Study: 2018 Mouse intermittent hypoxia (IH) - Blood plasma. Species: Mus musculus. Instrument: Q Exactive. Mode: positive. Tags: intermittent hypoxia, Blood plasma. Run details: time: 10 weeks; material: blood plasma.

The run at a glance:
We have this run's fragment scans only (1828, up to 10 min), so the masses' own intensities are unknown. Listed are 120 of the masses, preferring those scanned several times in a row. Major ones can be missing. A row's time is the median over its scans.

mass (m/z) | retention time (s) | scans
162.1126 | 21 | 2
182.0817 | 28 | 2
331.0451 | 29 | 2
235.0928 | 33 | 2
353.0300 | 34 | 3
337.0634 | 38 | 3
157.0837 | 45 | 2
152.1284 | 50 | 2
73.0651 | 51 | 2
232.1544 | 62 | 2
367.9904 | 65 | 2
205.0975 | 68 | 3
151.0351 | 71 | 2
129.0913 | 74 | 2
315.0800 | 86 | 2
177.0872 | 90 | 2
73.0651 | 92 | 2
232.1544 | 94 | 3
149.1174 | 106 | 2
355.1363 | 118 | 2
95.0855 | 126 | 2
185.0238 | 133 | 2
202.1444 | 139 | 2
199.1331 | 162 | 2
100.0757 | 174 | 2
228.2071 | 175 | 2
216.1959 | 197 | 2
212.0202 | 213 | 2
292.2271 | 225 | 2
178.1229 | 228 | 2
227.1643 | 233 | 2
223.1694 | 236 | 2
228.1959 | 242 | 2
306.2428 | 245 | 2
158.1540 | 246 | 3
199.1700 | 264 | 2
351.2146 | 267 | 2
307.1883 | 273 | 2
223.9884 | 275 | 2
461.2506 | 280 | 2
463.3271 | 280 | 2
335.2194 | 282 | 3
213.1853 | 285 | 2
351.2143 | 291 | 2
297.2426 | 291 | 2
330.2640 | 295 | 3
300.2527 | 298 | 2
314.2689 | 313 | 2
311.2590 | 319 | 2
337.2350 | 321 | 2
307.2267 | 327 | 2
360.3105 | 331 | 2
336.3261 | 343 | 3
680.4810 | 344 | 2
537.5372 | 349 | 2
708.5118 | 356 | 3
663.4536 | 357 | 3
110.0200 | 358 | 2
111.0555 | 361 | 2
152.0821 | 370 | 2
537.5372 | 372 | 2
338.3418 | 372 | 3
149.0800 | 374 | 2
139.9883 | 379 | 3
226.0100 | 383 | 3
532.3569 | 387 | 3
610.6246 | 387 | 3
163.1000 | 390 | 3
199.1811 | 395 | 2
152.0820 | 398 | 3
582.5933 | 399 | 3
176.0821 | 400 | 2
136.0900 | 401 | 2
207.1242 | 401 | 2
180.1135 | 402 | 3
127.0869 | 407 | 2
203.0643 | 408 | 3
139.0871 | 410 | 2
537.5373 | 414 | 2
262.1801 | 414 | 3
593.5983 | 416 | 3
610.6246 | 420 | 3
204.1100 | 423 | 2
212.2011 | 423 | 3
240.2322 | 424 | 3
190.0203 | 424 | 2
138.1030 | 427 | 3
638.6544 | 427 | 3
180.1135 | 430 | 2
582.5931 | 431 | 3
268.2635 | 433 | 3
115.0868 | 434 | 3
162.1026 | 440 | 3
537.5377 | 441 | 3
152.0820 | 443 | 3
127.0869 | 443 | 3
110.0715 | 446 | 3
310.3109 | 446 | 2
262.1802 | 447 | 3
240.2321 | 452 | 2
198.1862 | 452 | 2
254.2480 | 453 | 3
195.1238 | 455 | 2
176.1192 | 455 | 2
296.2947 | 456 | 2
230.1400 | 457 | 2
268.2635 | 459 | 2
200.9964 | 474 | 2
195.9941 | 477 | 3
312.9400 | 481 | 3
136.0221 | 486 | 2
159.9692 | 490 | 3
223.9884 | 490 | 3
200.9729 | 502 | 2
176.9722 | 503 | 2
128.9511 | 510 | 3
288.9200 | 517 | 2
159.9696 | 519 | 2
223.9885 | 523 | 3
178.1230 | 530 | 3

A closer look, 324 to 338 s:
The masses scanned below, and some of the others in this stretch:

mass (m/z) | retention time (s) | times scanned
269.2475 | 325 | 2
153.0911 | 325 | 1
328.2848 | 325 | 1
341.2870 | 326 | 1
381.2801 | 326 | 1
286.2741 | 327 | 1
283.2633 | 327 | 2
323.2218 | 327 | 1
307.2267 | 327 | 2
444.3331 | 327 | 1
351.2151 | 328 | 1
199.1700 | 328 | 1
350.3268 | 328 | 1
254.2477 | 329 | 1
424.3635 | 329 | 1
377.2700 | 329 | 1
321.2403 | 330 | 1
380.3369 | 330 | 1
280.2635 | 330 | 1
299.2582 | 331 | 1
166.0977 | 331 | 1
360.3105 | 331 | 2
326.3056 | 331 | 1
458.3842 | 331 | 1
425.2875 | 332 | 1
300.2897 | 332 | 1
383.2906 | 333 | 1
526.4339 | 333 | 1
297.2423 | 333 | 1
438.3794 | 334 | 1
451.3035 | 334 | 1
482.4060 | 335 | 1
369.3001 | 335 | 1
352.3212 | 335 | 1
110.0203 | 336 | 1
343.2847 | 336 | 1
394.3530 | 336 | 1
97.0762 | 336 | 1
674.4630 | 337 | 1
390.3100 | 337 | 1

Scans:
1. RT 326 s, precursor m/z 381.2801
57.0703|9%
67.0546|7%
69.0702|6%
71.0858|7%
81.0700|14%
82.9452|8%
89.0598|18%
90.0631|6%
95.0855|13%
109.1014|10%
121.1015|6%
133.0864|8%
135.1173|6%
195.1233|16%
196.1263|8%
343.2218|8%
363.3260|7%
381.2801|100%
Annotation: By mass alone: 135.1173 C10H15+, 133.0864 C6H13O3+, 121.1015 C9H13+, 109.1014 C8H13+, 95.0855 C7H11+, 89.0598 C4H9O2+, 81.0700 C6H9+, 71.0858 C5H11+, 69.0702 C5H9+, 67.0546 C5H7+, 57.0703 C4H9+.

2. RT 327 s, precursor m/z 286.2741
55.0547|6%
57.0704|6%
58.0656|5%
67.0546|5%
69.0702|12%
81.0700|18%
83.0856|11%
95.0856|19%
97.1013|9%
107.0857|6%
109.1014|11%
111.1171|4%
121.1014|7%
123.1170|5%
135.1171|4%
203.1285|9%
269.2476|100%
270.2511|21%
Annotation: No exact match. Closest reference: Heptadecanoyl Ethanolamide, CCCCCCCCCCCCCCCCC(=O)NCCO ([M+H]+ 314.3054), shifted by -28.0313 (-C2H4). That gives C17H35NO2 ([M+H]+). The link is tentative.
Annotated peaks: 55.0547 C4H7+ | 57.0704 C4H9+ | 67.0546 C5H7+ | 69.0702 C5H9+ | 81.0700 C6H9+ | 83.0856 C6H11+ | 95.0856 C7H11+ | 97.1013 C7H13+ | 107.0857 C8H11+ | 109.1014 C8H13+ | 111.1171 C8H15+ | 121.1014 C9H13+ | 123.1170 C9H15+ | 135.1171 C10H15+ | 269.2476 C17H33O2+ (NH3 lost)

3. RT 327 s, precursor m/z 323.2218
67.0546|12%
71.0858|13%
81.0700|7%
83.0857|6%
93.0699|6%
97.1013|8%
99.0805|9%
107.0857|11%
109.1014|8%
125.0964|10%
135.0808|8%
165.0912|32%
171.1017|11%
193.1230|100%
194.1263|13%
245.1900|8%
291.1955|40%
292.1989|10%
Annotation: Ion C19H31O4+, likely [M+H]+ of C19H30O4; structure open. (p = 0.94).
Annotated peaks: 67.0546 C5H7+ | 71.0858 C5H11+ | 81.0700 C6H9+ | 83.0857 C6H11+ | 93.0699 C7H9+ | 97.1013 C7H13+ | 99.0805 C6H11O+ | 107.0857 C8H11+ | 109.1014 C8H13+ | 125.0964 C8H13O+ | 135.0808 C9H11O+ | 165.0912 C10H13O2+ | 171.1017 C9H15O3+ | 193.1230 C12H17O2+ | 245.1900 C17H25O+ (C2H6O3 lost) | 291.1955 C18H27O3+ (CH4O lost)

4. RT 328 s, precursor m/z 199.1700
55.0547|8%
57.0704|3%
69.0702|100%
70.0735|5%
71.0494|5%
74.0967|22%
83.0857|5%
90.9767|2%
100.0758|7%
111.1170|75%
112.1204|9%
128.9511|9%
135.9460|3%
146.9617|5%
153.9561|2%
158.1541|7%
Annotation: Ion C12H23O2+, likely [M+H]+ of C12H22O2; structure open. (p = 0.88).
Annotated peaks: 55.0547 C4H7+ | 69.0702 C5H9+ | 71.0494 C4H7O+ | 83.0857 C6H11+ | 111.1170 C8H15+ (C4H8O2 lost)

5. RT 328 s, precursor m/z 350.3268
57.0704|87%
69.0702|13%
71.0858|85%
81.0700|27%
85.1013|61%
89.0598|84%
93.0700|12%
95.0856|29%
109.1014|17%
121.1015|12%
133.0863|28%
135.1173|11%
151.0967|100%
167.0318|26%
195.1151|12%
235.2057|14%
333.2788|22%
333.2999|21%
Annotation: Tentatively 2-[2-(2-tridecoxyethoxy)ethoxy]ethanol, CCCCCCCCCCCCCOCCOCCOCCO or a related isomer (C19H40O4, [M+NH4]+). (p = 0.54). Class: Organooxygen compounds.
Annotated peaks: 57.0704 C4H9+ | 69.0702 C5H9+ | 71.0858 C5H11+ | 81.0700 C6H9+ | 85.1013 C6H13+ | 93.0700 C7H9+ | 95.0856 C7H11+ | 109.1014 C8H13+ | 121.1015 C9H13+ | 135.1173 C10H15+ | 151.0967 C6H15O4+ | 333.2999 C19H41O4+ (NH3 lost)

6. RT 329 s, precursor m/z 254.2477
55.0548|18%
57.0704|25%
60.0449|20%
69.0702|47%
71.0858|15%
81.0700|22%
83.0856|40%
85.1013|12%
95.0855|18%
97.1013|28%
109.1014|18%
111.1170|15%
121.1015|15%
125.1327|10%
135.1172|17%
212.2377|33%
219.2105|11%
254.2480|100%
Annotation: Ion C16H32NO+, likely [M+H]+ of C16H31NO; structure open. (p = 0.77).
Annotated peaks: 55.0548 C4H7+ | 57.0704 C4H9+ | 60.0449 C2H6NO+ | 69.0702 C5H9+ | 71.0858 C5H11+ | 81.0700 C6H9+ | 83.0856 C6H11+ | 85.1013 C6H13+ | 95.0855 C7H11+ | 97.1013 C7H13+ | 109.1014 C8H13+ | 111.1170 C8H15+ | 121.1015 C9H13+ | 125.1327 C9H17+ | 135.1172 C10H15+ | 212.2377 C14H30N+ (C2H2O lost) | 219.2105 C16H27+ (H2O + NH3 lost) | 254.2480 C16H32NO+ (precursor)

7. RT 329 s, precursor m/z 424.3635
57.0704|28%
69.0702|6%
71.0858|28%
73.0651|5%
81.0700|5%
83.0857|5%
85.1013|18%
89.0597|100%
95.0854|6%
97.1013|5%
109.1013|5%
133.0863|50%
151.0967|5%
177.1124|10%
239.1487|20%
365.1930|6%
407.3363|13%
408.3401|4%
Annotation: Tentatively Laureth-5, CCCCCCCCCCCCOCCOCCOCCOCCOCCO or a related isomer (C22H46O6, [M+NH4]+). (p = 0.68). Class: Organooxygen compounds.
Annotated peaks: 57.0704 C4H9+ | 69.0702 C5H9+ | 71.0858 C5H11+ | 73.0651 C4H9O+ | 81.0700 C6H9+ | 83.0857 C6H11+ | 85.1013 C6H13+ | 95.0854 C7H11+ | 97.1013 C7H13+ | 109.1013 C8H13+ | 151.0967 C6H15O4+ | 239.1487 C10H23O6+ | 407.3363 C22H47O6+ (NH3 lost)

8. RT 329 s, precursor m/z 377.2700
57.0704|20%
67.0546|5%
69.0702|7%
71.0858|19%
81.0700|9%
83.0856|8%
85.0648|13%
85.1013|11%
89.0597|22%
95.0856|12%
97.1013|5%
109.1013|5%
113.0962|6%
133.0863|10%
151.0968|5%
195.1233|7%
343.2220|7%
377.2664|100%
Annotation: By mass alone: 151.0968 C6H15O4+, 133.0863 C6H13O3+, 113.0962 C7H13O+, 109.1013 C8H13+, 97.1013 C7H13+, 95.0856 C7H11+, 89.0597 C4H9O2+, 85.1013 C6H13+, 85.0648 C5H9O+, 83.0856 C6H11+, 81.0700 C6H9+, 71.0858 C5H11+, 69.0702 C5H9+, 67.0546 C5H7+, 57.0704 C4H9+. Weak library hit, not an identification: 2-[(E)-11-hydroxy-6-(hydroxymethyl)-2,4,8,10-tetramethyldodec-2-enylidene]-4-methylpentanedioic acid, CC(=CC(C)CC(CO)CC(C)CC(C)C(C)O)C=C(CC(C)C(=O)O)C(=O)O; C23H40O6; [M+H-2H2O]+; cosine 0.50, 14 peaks.

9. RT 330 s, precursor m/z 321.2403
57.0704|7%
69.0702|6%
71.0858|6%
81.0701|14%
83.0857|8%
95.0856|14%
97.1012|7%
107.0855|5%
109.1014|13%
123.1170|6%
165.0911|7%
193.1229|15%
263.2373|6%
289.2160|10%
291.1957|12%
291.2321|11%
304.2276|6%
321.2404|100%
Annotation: Best ion formula, uncertain: C18H34NaO3+. A better scan would help confirm this. (p = 0.87).
Possible structures for C18H34O3 [M+Na]+ (probability): 12-Oxooctadecanoic acid, CCCCCCC(=O)CCCCCCCCCCC(=O)O (5%) | 9-Oxooctadecanoic acid, CCCCCCCCCC(=O)CCCCCCCC(=O)O (3%) | 13-oxo-octadecanoic acid, CCCCCC(=O)CCCCCCCCCCCC(=O)O (3%) | 10-Oxooctadecanoic acid, CCCCCCCCC(=O)CCCCCCCCC(=O)O (3%) | 8-oxo-octadecanoic acid, CCCCCCCCCCC(=O)CCCCCCC(=O)O (3%) | other (83%)
Annotated peaks: 57.0704 C4H9+ | 69.0702 C5H9+ | 71.0858 C5H11+ | 81.0701 C6H9+ | 83.0857 C6H11+ | 95.0856 C7H11+ | 97.1012 C7H13+ | 107.0855 C8H11+ | 109.1014 C8H13+ | 123.1170 C9H15+ | 263.2373 C18H31O+ | 321.2404 C18H34NaO3+ (precursor)

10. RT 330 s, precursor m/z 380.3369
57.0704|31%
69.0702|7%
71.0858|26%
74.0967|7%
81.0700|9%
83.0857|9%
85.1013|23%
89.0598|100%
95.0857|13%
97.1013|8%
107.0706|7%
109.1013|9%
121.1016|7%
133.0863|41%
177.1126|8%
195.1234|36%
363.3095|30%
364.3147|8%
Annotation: [M+NH4]+ of C20H42O5; probably 3,6,9,12-Tetraoxatetracosan-1-ol, CCCCCCCCCCCCOCCOCCOCCOCCO or a near isomer. (p = 0.77). Class: Organooxygen compounds.
Annotated peaks: 57.0704 C4H9+ | 69.0702 C5H9+ | 71.0858 C5H11+ | 81.0700 C6H9+ | 83.0857 C6H11+ | 85.1013 C6H13+ | 95.0857 C7H11+ | 97.1013 C7H13+ | 107.0706 C4H11O3+ | 109.1013 C8H13+ | 121.1016 C9H13+ | 195.1234 C8H19O5+

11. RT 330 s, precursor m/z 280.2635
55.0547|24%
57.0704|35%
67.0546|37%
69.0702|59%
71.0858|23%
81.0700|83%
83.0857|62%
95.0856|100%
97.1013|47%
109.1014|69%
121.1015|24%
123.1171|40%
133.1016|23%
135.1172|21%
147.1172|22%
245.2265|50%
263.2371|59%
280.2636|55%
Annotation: A weak lead: FA 18:2 amide, C18H33NO, [M+H]+. (p = 0.66).
Annotated peaks: 55.0547 C4H7+ | 57.0704 C4H9+ | 67.0546 C5H7+ | 69.0702 C5H9+ | 71.0858 C5H11+ | 81.0700 C6H9+ | 83.0857 C6H11+ | 95.0856 C7H11+ | 97.1013 C7H13+ | 109.1014 C8H13+ | 121.1015 C9H13+ | 123.1171 C9H15+ | 133.1016 C10H13+ | 135.1172 C10H15+ | 147.1172 C11H15+ | 245.2265 C18H29+ (H2O + NH3 lost) | 263.2371 C18H31O+ (NH3 lost) | 280.2636 C18H34NO+ (precursor)

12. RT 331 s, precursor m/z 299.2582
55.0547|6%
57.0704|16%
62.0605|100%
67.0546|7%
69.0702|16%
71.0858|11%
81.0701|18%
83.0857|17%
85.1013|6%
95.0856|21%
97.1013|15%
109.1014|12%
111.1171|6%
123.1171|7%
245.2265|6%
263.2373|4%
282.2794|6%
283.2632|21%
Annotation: Ion C18H35O3+, likely [M+H]+ of C18H34O3; structure open. (p = 0.78). Class: Fatty Acyls. A better scan would help confirm this.
Possible structures for C18H34O3 [M+H]+ (probability): 9-Oxooctadecanoic acid, CCCCCCCCCC(=O)CCCCCCCC(=O)O (41%) | 10-Oxooctadecanoic acid, CCCCCCCCC(=O)CCCCCCCCC(=O)O (5%) | FA 18:1+1O, CCCCCCCCC1OC1CCCCCCCC(=O)O (4%) | other (50%)
Annotated peaks: 55.0547 C4H7+ | 57.0704 C4H9+ | 67.0546 C5H7+ | 69.0702 C5H9+ | 71.0858 C5H11+ | 81.0701 C6H9+ | 83.0857 C6H11+ | 85.1013 C6H13+ | 95.0856 C7H11+ | 97.1013 C7H13+ | 109.1014 C8H13+ | 111.1171 C8H15+ | 123.1171 C9H15+ | 245.2265 C18H29+ (3 H2O lost) | 263.2373 C18H31O+ (2 H2O lost)

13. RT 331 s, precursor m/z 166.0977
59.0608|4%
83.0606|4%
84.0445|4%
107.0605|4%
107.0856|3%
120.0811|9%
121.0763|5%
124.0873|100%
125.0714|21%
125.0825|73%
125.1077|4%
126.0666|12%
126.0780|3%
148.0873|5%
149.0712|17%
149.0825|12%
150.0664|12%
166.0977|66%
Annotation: Ion C8H12N3O+, likely [M+H]+ of C8H11N3O; structure open. (p = 0.86).
Possible structures for C8H11N3O [M+H]+ (probability): N-(2,5-dimethylpyrimidin-4-yl)acetamide, CC(=O)Nc1nc(C)ncc1C (in silico) (9%) | CC(=O)Nc1cnc(C)nc1C (in silico) (4%) | CC(=O)Nc1nc(C)cnc1C (in silico) (4%) | other (83%)
Annotated peaks: 83.0606 C4H7N2+ (C4H5NO lost) | 107.0605 C6H7N2+ (C2H5NO lost) | 121.0763 C7H9N2+ (CH3NO lost) | 124.0873 C6H10N3+ (C2H2O lost) | 125.0714 C6H9N2O+ (C2H3N lost) | 126.0666 C5H8N3O+ (C3H4 lost) | 148.0873 C8H10N3+ (H2O lost) | 149.0712 C8H9N2O+ (NH3 lost) | 150.0664 C7H8N3O+ (CH4 lost) | 166.0977 C8H12N3O+ (precursor)

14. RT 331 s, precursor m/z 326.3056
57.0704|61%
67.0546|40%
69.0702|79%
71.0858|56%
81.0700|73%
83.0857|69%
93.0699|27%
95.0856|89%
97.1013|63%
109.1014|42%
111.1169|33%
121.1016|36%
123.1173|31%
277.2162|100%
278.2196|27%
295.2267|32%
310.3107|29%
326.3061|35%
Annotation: Ion formula C20H40NO2+; adduct and structure open. (p = 1.00).
Annotated peaks: 57.0704 C4H9+ | 67.0546 C5H7+ | 69.0702 C5H9+ | 71.0858 C5H11+ | 81.0700 C6H9+ | 83.0857 C6H11+ | 93.0699 C7H9+ | 95.0856 C7H11+ | 97.1013 C7H13+ | 109.1014 C8H13+ | 111.1169 C8H15+ | 121.1016 C9H13+ | 123.1173 C9H15+ | 326.3061 C20H40NO2+ (precursor)

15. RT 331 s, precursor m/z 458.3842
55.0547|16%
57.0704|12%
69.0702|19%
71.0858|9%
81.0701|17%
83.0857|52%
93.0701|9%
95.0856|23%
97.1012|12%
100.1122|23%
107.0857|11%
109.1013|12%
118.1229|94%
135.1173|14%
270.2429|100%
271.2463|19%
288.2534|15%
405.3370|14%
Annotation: Ion formula C26H52NO5+; adduct and structure open. (p = 1.00).
Annotated peaks: 55.0547 C4H7+ | 57.0704 C4H9+ | 69.0702 C5H9+ | 71.0858 C5H11+ | 81.0701 C6H9+ | 83.0857 C6H11+ | 93.0701 C7H9+ | 95.0856 C7H11+ | 97.1012 C7H13+ | 100.1122 C6H14N+ | 107.0857 C8H11+ | 109.1013 C8H13+ | 118.1229 C6H16NO+ | 135.1173 C10H15+ | 270.2429 C16H32NO2+ | 288.2534 C16H34NO3+ | 405.3370 C26H45O3+ (2 H2O + NH3 lost)

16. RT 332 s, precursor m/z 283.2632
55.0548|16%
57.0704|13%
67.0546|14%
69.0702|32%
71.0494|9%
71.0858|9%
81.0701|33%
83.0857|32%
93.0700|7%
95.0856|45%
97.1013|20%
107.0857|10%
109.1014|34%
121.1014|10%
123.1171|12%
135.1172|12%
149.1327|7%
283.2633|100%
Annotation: Ion formula C18H35O2+; adduct and structure open. (p = 1.00).
Annotated peaks: 55.0548 C4H7+ | 57.0704 C4H9+ | 67.0546 C5H7+ | 69.0702 C5H9+ | 71.0494 C4H7O+ | 71.0858 C5H11+ | 81.0701 C6H9+ | 83.0857 C6H11+ | 93.0700 C7H9+ | 95.0856 C7H11+ | 97.1013 C7H13+ | 107.0857 C8H11+ | 109.1014 C8H13+ | 121.1014 C9H13+ | 123.1171 C9H15+ | 135.1172 C10H15+ | 149.1327 C11H17+ | 283.2633 C18H35O2+ (precursor)

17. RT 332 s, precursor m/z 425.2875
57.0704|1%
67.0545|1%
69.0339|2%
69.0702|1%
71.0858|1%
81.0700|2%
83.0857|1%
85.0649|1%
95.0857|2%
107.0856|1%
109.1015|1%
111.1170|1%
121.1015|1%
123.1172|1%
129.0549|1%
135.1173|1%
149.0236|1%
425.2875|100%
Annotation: Ion C22H42NaO6+, likely [M+Na]+ of C22H42O6; structure open. (p = 0.81).
Annotated peaks: 57.0704 C4H9+ | 67.0545 C5H7+ | 69.0339 C4H5O+ | 69.0702 C5H9+ | 71.0858 C5H11+ | 81.0700 C6H9+ | 83.0857 C6H11+ | 85.0649 C5H9O+ | 95.0857 C7H11+ | 107.0856 C8H11+ | 109.1015 C8H13+ | 111.1170 C8H15+ | 121.1015 C9H13+ | 123.1172 C9H15+ | 129.0549 C6H9O3+ | 135.1173 C10H15+ | 425.2875 C22H42NaO6+ (precursor)

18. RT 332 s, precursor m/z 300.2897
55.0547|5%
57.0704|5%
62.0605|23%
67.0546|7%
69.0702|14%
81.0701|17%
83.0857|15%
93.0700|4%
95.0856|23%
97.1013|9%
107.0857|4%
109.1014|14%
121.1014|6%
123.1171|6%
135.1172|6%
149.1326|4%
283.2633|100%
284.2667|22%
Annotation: Level 3: related to NAE 17:1, with -C (-12.0000 Da). Ion C18H38NO2+, neutral C18H37NO2. The scaffold is a hypothesis.
Annotated peaks: 55.0547 C4H7+ | 57.0704 C4H9+ | 62.0605 C2H8NO+ | 67.0546 C5H7+ | 69.0702 C5H9+ | 81.0701 C6H9+ | 83.0857 C6H11+ | 93.0700 C7H9+ | 95.0856 C7H11+ | 97.1013 C7H13+ | 107.0857 C8H11+ | 109.1014 C8H13+ | 121.1014 C9H13+ | 123.1171 C9H15+ | 135.1172 C10H15+ | 149.1326 C11H17+ | 283.2633 C18H35O2+ (NH3 lost)

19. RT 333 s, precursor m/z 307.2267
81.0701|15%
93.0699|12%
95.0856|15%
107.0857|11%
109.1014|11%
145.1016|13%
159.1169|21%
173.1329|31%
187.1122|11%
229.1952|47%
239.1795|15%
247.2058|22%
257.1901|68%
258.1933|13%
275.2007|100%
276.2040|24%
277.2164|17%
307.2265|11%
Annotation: Ion formula C19H31O3+; adduct and structure open. (p = 1.00).
Possible structures for C19H30O3 [M+H]+ (probability): CCC=CCC1=C(CCCCCCCC(=O)OC)CCC1=O (in silico) (8%) | CCCCC=CC1=C(CCCCCCC(=O)OC)C(=O)CC1 (5%) | CCCC=CC1=C(CCCCCCCC(=O)OC)C(=O)CC1 (5%) | other (82%)
Annotated peaks: 81.0701 C6H9+ | 93.0699 C7H9+ | 95.0856 C7H11+ | 107.0857 C8H11+ | 109.1014 C8H13+ | 145.1016 C11H13+ | 159.1169 C12H15+ | 173.1329 C13H17+ | 229.1952 C17H25+ (C2H6O3 lost) | 239.1795 C18H23+ | 247.2058 C17H27O+ (C2H4O2 lost) | 257.1901 C18H25O+ | 275.2007 C18H27O2+ (CH4O lost) | 277.2164 C18H29O2+ (CH2O lost) | 307.2265 C19H31O3+ (precursor)

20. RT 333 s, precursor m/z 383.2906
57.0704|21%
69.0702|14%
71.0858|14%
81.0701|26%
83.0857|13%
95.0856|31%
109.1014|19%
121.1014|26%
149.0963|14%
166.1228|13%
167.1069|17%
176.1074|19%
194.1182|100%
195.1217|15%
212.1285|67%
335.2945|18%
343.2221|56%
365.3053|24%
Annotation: Ion formula C21H39N2O4+; adduct and structure open. (p = 0.98).
Annotated peaks: 57.0704 C4H9+ | 69.0702 C5H9+ | 71.0858 C5H11+ | 81.0701 C6H9+ | 83.0857 C6H11+ | 95.0856 C7H11+ | 109.1014 C8H13+ | 121.1014 C9H13+ | 149.0963 C10H13O+ | 166.1228 C10H16NO+ | 167.1069 C10H15O2+ | 176.1074 C11H14NO+ | 194.1182 C11H16NO2+ | 212.1285 C11H18NO3+

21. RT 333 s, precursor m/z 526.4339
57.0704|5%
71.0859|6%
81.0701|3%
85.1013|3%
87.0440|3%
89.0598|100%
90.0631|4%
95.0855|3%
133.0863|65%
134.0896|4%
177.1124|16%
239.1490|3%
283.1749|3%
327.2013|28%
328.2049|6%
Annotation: Ion C27H60NO8+, likely [M+NH4]+ of C27H56O8; structure open. (p = 0.98). Class: Organooxygen compounds.
Possible structures for C27H56O8 [M+NH4]+ (probability): CCCCCCCCCCCCCOCCOCCOCCOCCOCCOCCOCCO (19%) | CCCCCCCCCCCC(C)OCCOCCOCCOCCOCCOCCOCCO (in silico) (10%) | other (71%)
Annotated peaks: 57.0704 C4H9+ | 71.0859 C5H11+ | 327.2013 C14H31O8+

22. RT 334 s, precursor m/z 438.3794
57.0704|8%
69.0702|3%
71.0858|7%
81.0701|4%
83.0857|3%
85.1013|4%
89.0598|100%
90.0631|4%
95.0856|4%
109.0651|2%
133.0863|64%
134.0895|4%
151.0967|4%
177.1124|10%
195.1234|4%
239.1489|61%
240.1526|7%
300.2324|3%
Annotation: Ion C23H52NO6+, likely [M+NH4]+ of C23H48O6; structure open. (p = 0.95). Class: Organooxygen compounds.
Possible structures for C23H48O6 [M+NH4]+ (probability): 2-[2-[2-[2-(2-tridecoxyethoxy)ethoxy]ethoxy]ethoxy]ethanol, CCCCCCCCCCCCCOCCOCCOCCOCCOCCO (22%) | CCCCCCCCCCCC(C)OCCOCCOCCOCCOCCO (in silico) (5%) | other (73%)
Annotated peaks: 57.0704 C4H9+ | 71.0858 C5H11+ | 85.1013 C6H13+ | 95.0856 C7H11+ | 151.0967 C6H15O4+ | 195.1234 C8H19O5+ | 239.1489 C10H23O6+

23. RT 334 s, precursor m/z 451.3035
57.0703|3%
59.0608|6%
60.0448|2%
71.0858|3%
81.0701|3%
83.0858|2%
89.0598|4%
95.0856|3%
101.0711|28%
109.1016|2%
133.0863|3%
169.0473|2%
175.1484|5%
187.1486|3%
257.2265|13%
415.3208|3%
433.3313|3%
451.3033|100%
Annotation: By mass alone: 133.0863 C6H13O3+, 109.1016 C8H13+, 101.0711 C4H9N2O+, 95.0856 C7H11+, 89.0598 C4H9O2+, 83.0858 C6H11+, 81.0701 C6H9+, 71.0858 C5H11+, 60.0448 C2H6NO+, 59.0608 C2H7N2+, 57.0703 C4H9+.

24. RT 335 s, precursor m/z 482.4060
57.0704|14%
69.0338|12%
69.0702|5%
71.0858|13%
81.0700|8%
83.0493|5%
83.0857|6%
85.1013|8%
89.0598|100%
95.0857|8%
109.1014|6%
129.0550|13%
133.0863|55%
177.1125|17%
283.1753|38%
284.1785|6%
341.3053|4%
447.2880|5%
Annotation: Ion C25H56NO7+, likely [M+NH4]+ of C25H52O7; structure open. (p = 0.83).
Possible structures for C25H52O7 [M+NH4]+ (probability): CCCCCCCCCCCCCOCCOCCOCCOCCOCCOCCO (13%) | CCCCCCCCCCCC(C)OCCOCCOCCOCCOCCOCCO (in silico) (7%) | other (80%)
Annotated peaks: 57.0704 C4H9+ | 69.0338 C4H5O+ | 69.0702 C5H9+ | 71.0858 C5H11+ | 81.0700 C6H9+ | 83.0493 C5H7O+ | 83.0857 C6H11+ | 85.1013 C6H13+ | 95.0857 C7H11+ | 109.1014 C8H13+ | 129.0550 C6H9O3+ | 283.1753 C12H27O7+

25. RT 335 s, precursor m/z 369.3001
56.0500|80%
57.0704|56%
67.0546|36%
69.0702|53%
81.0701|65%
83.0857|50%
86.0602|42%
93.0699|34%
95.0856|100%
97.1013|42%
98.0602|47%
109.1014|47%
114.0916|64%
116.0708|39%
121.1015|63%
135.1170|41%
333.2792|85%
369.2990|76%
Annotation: Best ion formula, uncertain: C22H41O4+. (p = 0.63).
Annotated peaks: 57.0704 C4H9+ | 67.0546 C5H7+ | 69.0702 C5H9+ | 81.0701 C6H9+ | 83.0857 C6H11+ | 93.0699 C7H9+ | 95.0856 C7H11+ | 97.1013 C7H13+ | 109.1014 C8H13+ | 121.1015 C9H13+ | 135.1170 C10H15+ | 333.2792 C22H37O2+ (2 H2O lost) | 369.2990 C22H41O4+ (precursor)

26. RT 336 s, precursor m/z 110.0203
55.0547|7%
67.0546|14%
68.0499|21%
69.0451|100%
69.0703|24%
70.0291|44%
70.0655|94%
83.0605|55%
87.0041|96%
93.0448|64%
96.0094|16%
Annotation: By mass alone: 70.0291 C3H4NO+.

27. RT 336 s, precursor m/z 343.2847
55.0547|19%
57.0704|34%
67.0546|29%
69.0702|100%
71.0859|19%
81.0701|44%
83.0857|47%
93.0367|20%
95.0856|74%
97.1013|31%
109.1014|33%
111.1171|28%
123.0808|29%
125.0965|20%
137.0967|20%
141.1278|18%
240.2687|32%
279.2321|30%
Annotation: Ion C20H39O4+, likely [M+H]+ of C20H38O4; structure open. (p = 0.81).
Annotated peaks: 55.0547 C4H7+ | 57.0704 C4H9+ | 67.0546 C5H7+ | 69.0702 C5H9+ | 71.0859 C5H11+ | 81.0701 C6H9+ | 83.0857 C6H11+ | 95.0856 C7H11+ | 97.1013 C7H13+ | 109.1014 C8H13+ | 111.1171 C8H15+ | 123.0808 C8H11O+ | 125.0965 C8H13O+ | 137.0967 C9H13O+ | 141.1278 C9H17O+ | 279.2321 C18H31O2+

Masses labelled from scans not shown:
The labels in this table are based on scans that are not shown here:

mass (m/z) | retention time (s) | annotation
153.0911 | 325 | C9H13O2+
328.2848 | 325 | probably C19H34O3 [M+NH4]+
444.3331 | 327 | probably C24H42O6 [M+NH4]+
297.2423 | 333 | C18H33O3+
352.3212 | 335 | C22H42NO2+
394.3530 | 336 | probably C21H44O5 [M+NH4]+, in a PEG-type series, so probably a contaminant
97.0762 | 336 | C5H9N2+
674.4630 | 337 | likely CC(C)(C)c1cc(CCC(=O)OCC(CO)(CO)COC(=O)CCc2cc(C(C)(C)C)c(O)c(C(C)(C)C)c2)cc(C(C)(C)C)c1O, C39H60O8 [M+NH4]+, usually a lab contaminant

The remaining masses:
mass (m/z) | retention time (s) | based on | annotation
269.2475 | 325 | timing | probably [M+H-NH3]+ of the molecule that gives 286.2741 (C17H35NO2)
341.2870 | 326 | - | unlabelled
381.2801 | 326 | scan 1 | unlabelled
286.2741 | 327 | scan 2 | probably C17H35NO2 [M+H]+
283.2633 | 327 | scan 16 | C18H35O2+
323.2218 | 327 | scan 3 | probably C19H30O4 [M+H]+
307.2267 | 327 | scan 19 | C19H31O3+
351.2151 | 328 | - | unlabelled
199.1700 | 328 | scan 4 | probably C12H22O2 [M+H]+
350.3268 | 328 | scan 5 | tentatively 2-[2-(2-tridecoxyethoxy)ethoxy]ethanol or an isomer, C19H40O4 [M+NH4]+, usually a lab contaminant
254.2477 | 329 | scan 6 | probably C16H31NO [M+H]+
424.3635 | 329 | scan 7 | tentatively Laureth-5 or an isomer, C22H46O6 [M+NH4]+, usually a lab contaminant
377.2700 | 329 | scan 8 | unlabelled
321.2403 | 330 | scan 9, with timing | probably [M+Na]+ of the molecule that gives 299.2582 (C18H34O3)
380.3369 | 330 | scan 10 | likely 3,6,9,12-Tetraoxatetracosan-1-ol or an isomer, C20H42O5 [M+NH4]+, usually a lab contaminant
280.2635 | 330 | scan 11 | tentatively FA 18:2 amide, C18H33NO [M+H]+
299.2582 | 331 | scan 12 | probably C18H34O3 [M+H]+
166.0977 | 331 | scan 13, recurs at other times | probably C8H11N3O [M+H]+ (perhaps background, or a peak's tail)
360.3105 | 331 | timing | probably [M+NH4]+ of the molecule that gives 343.2847 (C20H38O4)
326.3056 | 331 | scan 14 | C20H40NO2+
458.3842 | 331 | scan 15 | C26H52NO5+
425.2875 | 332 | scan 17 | probably C22H42O6 [M+Na]+
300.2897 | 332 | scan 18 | C18H38NO2+
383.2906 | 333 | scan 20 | C21H39N2O4+
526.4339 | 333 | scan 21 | probably C27H56O8 [M+NH4]+, in a PEG-type series, so probably a contaminant
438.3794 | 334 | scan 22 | probably C23H48O6 [M+NH4]+, in a PEG-type series, so probably a contaminant
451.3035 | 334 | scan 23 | unlabelled
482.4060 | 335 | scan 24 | probably C25H52O7 [M+NH4]+, in a PEG-type series, so probably a contaminant
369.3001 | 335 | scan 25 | tentatively C22H41O4+
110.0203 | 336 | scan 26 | unlabelled
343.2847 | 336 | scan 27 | probably C20H38O4 [M+H]+
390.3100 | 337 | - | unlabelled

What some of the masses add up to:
- At 327 s, 2 masses probably come from one molecule, C17H35NO2: 286.2741 [M+H]+ and 269.2475 [M+H-NH3]+.
- At 331 s, 2 masses probably come from one molecule, C18H34O3: 299.2582 [M+H]+ and 321.2403 [M+Na]+.
- At 336 s, 2 masses probably come from one molecule, C20H38O4: 343.2847 [M+H]+ and 360.3105 [M+NH4]+.